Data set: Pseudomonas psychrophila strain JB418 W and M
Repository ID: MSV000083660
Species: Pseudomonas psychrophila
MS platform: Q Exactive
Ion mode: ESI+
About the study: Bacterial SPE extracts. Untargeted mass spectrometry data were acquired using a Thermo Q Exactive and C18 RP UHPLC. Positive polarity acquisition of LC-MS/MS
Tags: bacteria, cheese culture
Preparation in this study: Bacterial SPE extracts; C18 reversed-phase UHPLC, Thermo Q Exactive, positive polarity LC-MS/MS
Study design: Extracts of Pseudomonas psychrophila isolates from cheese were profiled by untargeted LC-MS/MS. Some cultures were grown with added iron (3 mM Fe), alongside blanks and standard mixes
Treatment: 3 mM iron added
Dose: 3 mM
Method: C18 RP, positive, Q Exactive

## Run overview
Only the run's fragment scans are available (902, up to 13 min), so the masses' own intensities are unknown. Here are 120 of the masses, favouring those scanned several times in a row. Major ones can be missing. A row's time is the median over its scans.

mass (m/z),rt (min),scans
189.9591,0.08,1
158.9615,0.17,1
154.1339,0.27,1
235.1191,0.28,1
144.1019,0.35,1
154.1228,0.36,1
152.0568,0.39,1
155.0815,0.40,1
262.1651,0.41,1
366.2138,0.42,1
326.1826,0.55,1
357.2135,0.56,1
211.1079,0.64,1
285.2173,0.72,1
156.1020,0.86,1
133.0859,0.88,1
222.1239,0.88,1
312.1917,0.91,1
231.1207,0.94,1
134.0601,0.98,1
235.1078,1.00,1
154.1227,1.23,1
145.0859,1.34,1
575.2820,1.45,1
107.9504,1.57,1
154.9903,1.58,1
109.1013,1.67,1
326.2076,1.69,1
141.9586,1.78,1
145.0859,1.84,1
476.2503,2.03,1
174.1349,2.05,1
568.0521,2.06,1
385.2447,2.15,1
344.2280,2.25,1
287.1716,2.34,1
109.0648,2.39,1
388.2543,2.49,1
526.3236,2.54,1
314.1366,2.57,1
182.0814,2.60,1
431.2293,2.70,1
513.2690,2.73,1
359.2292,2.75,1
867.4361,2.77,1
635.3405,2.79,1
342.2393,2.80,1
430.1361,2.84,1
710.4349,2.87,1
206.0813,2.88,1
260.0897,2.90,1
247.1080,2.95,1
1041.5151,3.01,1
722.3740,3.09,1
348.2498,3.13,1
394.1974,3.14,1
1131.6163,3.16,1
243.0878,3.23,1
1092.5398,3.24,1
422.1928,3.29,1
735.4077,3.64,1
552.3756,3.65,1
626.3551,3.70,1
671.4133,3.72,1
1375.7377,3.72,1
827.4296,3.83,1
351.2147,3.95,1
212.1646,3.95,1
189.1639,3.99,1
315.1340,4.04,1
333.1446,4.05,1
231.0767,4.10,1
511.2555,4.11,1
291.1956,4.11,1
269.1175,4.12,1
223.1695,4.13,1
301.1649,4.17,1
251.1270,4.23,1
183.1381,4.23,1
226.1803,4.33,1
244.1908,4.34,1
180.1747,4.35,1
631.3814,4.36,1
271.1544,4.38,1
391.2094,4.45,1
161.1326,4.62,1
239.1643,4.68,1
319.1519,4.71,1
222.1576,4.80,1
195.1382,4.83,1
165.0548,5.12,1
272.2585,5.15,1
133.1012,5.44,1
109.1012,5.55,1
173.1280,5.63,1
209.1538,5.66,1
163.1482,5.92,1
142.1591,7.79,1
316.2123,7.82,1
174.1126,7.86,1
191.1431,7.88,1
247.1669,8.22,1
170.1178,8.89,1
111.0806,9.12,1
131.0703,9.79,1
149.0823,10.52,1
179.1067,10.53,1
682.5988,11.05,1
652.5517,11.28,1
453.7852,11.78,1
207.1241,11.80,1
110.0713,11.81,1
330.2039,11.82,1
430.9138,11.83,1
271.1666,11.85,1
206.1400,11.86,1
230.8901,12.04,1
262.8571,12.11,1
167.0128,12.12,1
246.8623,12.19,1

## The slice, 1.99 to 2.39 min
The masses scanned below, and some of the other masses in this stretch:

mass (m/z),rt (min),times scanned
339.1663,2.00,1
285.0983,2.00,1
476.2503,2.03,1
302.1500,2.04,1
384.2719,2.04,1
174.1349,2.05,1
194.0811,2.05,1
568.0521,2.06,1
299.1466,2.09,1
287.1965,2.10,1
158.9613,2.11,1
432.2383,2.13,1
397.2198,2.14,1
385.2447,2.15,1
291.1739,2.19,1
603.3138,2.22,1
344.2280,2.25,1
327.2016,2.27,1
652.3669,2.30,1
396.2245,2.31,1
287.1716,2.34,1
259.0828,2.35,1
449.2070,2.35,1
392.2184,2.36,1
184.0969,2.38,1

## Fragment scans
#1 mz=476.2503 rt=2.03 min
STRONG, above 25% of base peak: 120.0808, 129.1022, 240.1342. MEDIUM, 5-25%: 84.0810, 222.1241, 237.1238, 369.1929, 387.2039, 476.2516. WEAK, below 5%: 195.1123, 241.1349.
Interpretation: Composition C23H34N5O6+; not identified further.
Annotated peaks: 84.0810 C5H10N+; 120.0808 C8H10N+; 129.1022 C6H13N2O+; 195.1123 C10H15N2O2+; 222.1241 C11H16N3O2+; 237.1238 C12H17N2O3+; 240.1342 C11H18N3O3+; 369.1929 C20H25N4O3+; 476.2516 C23H34N5O6+ precursor

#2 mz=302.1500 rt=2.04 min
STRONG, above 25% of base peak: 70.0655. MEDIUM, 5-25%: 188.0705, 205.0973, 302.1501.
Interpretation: Tentatively prolyltryptophan, O=C(O)C(Cc1c[nH]c2ccccc12)NC(=O)C1CCCN1 or a related isomer (C16H19N3O3, [M+H]+).
Annotated peaks: 70.0655 C4H8N+; 188.0705 C11H10NO2+; 205.0973 C11H13N2O2+; 302.1501 C16H20N3O3+ precursor
Chance of each structure for C16H19N3O3 [M+H]+: prolyltryptophan, O=C(O)C(Cc1c[nH]c2ccccc12)NC(=O)C1CCCN1, p=0.44; none of these, p=0.56

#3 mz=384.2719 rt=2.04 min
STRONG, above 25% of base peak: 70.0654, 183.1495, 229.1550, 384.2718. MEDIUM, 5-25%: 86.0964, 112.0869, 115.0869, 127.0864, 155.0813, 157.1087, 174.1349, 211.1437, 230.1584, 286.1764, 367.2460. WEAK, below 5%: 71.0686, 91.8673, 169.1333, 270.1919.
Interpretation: C17H34N7O3+; most likely C17H33N7O3 as [M+H]+. No structure assigned.
Annotated peaks: 70.0654 C4H8N+; 86.0964 C5H12N+; 112.0869 C5H10N3+; 115.0869 C5H11N2O+; 127.0864 C6H11N2O+; 155.0813 C7H11N2O2+; 157.1087 C6H13N4O+; 169.1333 C9H17N2O+; 174.1349 C6H16N5O+; 183.1495 C10H19N2O+; 211.1437 C11H19N2O2+; 229.1550 C11H21N2O3+; 270.1919 C12H24N5O2+; 367.2460 C17H31N6O3+; 384.2718 C17H34N7O3+ precursor
Chance of each structure for C17H33N7O3 [M+H]+: CCC(C)C(NC(=O)C1CCCN1)C(=O)NC(CCCNC(=N)N)C(N)=O (in silico), p=0.10; CC(C)CC(NC(=O)C1CCCN1)C(=O)NC(CCCNC(=N)N)C(N)=O (in silico), p=0.03; none of these, p=0.87

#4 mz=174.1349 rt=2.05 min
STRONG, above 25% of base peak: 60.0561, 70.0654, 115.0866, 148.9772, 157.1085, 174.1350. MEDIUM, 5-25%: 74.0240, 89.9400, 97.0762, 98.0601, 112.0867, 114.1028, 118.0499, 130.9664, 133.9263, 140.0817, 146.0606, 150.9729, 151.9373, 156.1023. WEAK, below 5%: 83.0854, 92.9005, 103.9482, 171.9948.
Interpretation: C6H16N5O+; most likely C6H15N5O as [M+H]+. No structure assigned.
Annotated peaks: 70.0654 C4H8N+; 97.0762 C5H9N2+; 112.0867 C5H10N3+; 114.1028 C5H12N3+; 115.0866 C5H11N2O+; 157.1085 C6H13N4O+; 174.1350 C6H16N5O+ precursor
Chance of each structure for C6H15N5O [M+H]+: 2-amino-5-carbamimidamidopentanimidic acid, N=C(N)NCCCC(N)C(N)=O, p=0.44; none of these, p=0.56

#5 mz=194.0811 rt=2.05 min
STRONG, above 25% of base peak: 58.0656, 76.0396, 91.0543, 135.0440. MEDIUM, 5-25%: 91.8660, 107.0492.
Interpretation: [M+H]+ of C10H11NO3, probably Phenylacetylglycine, O=C(O)CNC(=O)Cc1ccccc1.
Annotated peaks: 58.0656 C3H8N+; 76.0396 C2H6NO2+; 91.0543 C7H7+ benzyl/tropylium; 107.0492 C7H7O+; 135.0440 C8H7O2+
Chance of each structure for C10H11NO3 [M+H]+: Phenylacetylglycine, O=C(O)CNC(=O)Cc1ccccc1, p=0.90; none of these, p=0.10

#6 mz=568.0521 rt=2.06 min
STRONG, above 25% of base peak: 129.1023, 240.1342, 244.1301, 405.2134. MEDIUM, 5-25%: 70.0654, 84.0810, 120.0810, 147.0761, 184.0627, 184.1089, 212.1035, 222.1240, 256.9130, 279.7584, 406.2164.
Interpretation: By mass alone: 147.0761 C5H11N2O3+, 129.1023 C6H13N2O+, 120.0810 C8H10N+, 84.0810 C5H10N+, 70.0654 C4H8N+.

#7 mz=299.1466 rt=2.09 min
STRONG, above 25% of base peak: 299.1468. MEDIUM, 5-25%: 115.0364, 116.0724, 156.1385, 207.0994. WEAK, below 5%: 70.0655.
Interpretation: By mass alone: 156.1385 C9H18NO+, 70.0655 C4H8N+.

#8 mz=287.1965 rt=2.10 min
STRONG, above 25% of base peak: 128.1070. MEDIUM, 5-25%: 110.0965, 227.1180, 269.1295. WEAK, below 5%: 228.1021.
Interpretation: C14H27N2O4+; most likely C14H26N2O4 as [M+H]+. No structure assigned.
Annotated peaks: 110.0965 C7H12N+; 128.1070 C7H14NO+

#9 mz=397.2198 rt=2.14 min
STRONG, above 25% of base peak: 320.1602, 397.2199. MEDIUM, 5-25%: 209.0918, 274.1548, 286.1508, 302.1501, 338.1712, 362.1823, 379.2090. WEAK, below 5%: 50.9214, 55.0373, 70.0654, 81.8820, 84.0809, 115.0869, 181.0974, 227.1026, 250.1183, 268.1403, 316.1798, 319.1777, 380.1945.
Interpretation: Ion formula probably C17H29N6O5+.
Annotated peaks: 70.0654 C4H8N+; 84.0809 C5H10N+; 115.0869 C5H11N2O+; 181.0974 C9H13N2O2+; 209.0918 C10H13N2O3+; 227.1026 C10H15N2O4+; 250.1183 C12H16N3O3+; 268.1403 C11H18N5O3+; 274.1548 C15H20N3O2+; 286.1508 C11H20N5O4+; 302.1501 C16H20N3O3+; 320.1602 C16H22N3O4+; 338.1712 C16H24N3O5+; 362.1823 C17H24N5O4+; 379.2090 C17H27N6O4+; 397.2199 C17H29N6O5+ precursor

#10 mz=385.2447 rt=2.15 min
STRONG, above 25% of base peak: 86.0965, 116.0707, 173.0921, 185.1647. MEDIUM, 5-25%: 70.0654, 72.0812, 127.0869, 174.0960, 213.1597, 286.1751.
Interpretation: C18H33N4O5+; most likely C18H32N4O5 as [M+H]+. No structure assigned.
Annotated peaks: 70.0654 C4H8N+; 72.0812 C4H10N+; 86.0965 C5H12N+; 116.0707 C5H10NO2+; 127.0869 C6H11N2O+; 173.0921 C7H13N2O3+; 185.1647 C10H21N2O+; 213.1597 C11H21N2O2+

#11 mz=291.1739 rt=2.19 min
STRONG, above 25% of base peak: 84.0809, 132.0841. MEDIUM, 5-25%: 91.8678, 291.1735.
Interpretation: C13H27N2O3S+; most likely C13H26N2O3S as [M+H]+. No structure assigned.
Annotated peaks: 84.0809 C5H10N+; 132.0841 C6H14NS+; 291.1735 C13H27N2O3S+ precursor

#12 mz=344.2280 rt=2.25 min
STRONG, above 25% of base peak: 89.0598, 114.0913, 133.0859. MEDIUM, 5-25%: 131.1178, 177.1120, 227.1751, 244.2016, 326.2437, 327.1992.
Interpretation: Composition C14H34NO8+; not identified further.
Annotated peaks: 89.0598 C4H9O2+; 133.0859 C6H13O3+; 177.1120 C8H17O4+

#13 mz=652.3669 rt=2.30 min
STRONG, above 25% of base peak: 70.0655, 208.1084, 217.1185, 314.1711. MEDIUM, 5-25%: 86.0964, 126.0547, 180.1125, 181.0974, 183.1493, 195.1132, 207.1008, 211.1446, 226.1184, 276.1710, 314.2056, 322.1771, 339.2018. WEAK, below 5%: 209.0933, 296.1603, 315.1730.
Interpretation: C30H50N7O9+; most likely C30H49N7O9 as [M+H]+. No structure assigned.
Annotated peaks: 70.0655 C4H8N+; 86.0964 C5H12N+; 126.0547 C6H8NO2+; 180.1125 C9H14N3O+; 181.0974 C9H13N2O2+; 183.1493 C10H19N2O+; 195.1132 C10H15N2O2+; 207.1008 C12H15O3+; 208.1084 C10H14N3O2+; 211.1446 C11H19N2O2+; 217.1185 C9H17N2O4+; 226.1184 C10H16N3O3+; 276.1710 C15H22N3O2+; 296.1603 C14H22N3O4+; 314.1711 C14H24N3O5+; 339.2018 C15H31O8+

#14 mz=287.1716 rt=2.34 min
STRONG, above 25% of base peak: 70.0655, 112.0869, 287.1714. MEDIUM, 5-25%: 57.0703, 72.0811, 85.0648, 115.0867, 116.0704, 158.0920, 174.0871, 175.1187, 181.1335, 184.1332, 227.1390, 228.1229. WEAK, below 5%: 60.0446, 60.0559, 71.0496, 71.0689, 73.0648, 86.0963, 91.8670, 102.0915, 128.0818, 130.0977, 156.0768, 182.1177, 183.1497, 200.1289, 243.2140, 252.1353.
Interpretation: Level 3: related to the [M+H]+ ion of Arg-C6:0, CCCCCC(=O)NC(CCCN=C(N)N)C(=O)O, with +O -H2 (+13.9793 Da). 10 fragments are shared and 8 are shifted. Formula C12H22N4O4, [M+H]+. Treat the relationship as a lead only.
Annotated peaks: 70.0655 C4H8N+; 71.0496 C4H7O+; 72.0811 C4H10N+; 85.0648 C5H9O+; 112.0869 C5H10N3+; 115.0867 C5H11N2O+; 116.0704 C5H10NO2+; 128.0818 C5H10N3O+; 130.0977 C5H12N3O+; 158.0920 C6H12N3O2+; 175.1187 C6H15N4O2+; 181.1335 C10H17N2O+; 182.1177 C10H16NO2+; 183.1497 C10H19N2O+; 184.1332 C10H18NO2+; 227.1390 C11H19N2O3+; 228.1229 C11H18NO4+; 287.1714 C12H23N4O4+ precursor

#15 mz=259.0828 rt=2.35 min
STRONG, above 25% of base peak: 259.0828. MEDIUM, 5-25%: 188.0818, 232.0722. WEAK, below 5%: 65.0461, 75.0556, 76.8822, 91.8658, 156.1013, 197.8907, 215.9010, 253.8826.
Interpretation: C12H11N4O3+; most likely C12H10N4O3 as [M+H]+. No structure assigned. This scan alone may not settle the call.
Annotated peaks: 188.0818 C10H10N3O+; 232.0722 C11H10N3O3+; 259.0828 C12H11N4O3+ precursor
Chance of each structure for C12H10N4O3 [M+H]+: 8-methoxy-7-methyl-1H-benzo[g]pteridine-2,4-dione, COc1cc2nc3[nH]c(=O)[nH]c(=O)c3nc2cc1C, p=0.09; 11-hydroxylumichrome, Cc1cc2nc3[nH]c(=O)[nH]c(=O)c3nc2cc1CO, p=0.06; none of these, p=0.85

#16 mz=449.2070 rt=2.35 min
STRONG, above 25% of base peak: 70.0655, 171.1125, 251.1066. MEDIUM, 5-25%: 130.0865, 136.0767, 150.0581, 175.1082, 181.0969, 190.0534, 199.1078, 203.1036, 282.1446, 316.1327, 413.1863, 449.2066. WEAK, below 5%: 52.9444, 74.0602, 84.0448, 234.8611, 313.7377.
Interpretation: C18H33N4O7S+; most likely C18H32N4O7S as [M+H]+. No structure assigned.
Annotated peaks: 70.0655 C4H8N+; 74.0602 C3H8NO+; 84.0448 C4H6NO+; 130.0865 C6H12NO2+; 136.0767 C8H10NO+; 150.0581 C5H12NO2S+; 171.1125 C8H15N2O2+; 175.1082 C7H15N2O3+; 181.0969 C9H13N2O2+; 190.0534 C7H12NO3S+; 199.1078 C9H15N2O3+; 203.1036 C8H15N2O4+; 282.1446 C13H20N3O4+; 316.1327 C13H22N3O4S+; 413.1863 C18H29N4O5S+; 449.2066 C18H33N4O7S+ precursor
Chance of each structure for C18H32N4O7S [M+H]+: CSCCC(NC(=O)C(NC(=O)C(NC(=O)C1CCCN1)C(C)O)C(C)O)C(=O)O (in silico), p=0.13; none of these, p=0.87

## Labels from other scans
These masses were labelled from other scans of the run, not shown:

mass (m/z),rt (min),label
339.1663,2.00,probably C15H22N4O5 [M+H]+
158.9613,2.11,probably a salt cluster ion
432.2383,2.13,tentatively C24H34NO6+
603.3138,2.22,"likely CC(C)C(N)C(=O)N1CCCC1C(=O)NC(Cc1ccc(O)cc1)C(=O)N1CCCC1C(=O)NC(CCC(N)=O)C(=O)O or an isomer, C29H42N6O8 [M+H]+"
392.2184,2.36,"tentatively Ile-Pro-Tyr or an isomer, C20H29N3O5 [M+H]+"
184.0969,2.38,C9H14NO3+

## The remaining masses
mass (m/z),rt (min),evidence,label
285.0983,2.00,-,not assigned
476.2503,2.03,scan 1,C23H34N5O6+
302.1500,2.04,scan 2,"tentatively prolyltryptophan or an isomer, C16H19N3O3 [M+H]+"
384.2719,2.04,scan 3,probably C17H33N7O3 [M+H]+
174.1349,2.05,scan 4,probably C6H15N5O [M+H]+
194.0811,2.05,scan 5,"likely Phenylacetylglycine, C10H11NO3 [M+H]+"
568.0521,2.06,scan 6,not assigned
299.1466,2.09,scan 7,not assigned
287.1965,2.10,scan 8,probably C14H26N2O4 [M+H]+
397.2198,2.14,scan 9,tentatively C17H29N6O5+
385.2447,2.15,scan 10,probably C18H32N4O5 [M+H]+
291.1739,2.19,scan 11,probably C13H26N2O3S [M+H]+
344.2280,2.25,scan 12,C14H34NO8+
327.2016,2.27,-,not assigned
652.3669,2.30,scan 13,probably C30H49N7O9 [M+H]+
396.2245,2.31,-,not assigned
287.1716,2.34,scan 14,probably C12H22N4O4 [M+H]+
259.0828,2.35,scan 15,probably C12H10N4O3 [M+H]+
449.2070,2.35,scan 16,probably C18H32N4O7S [M+H]+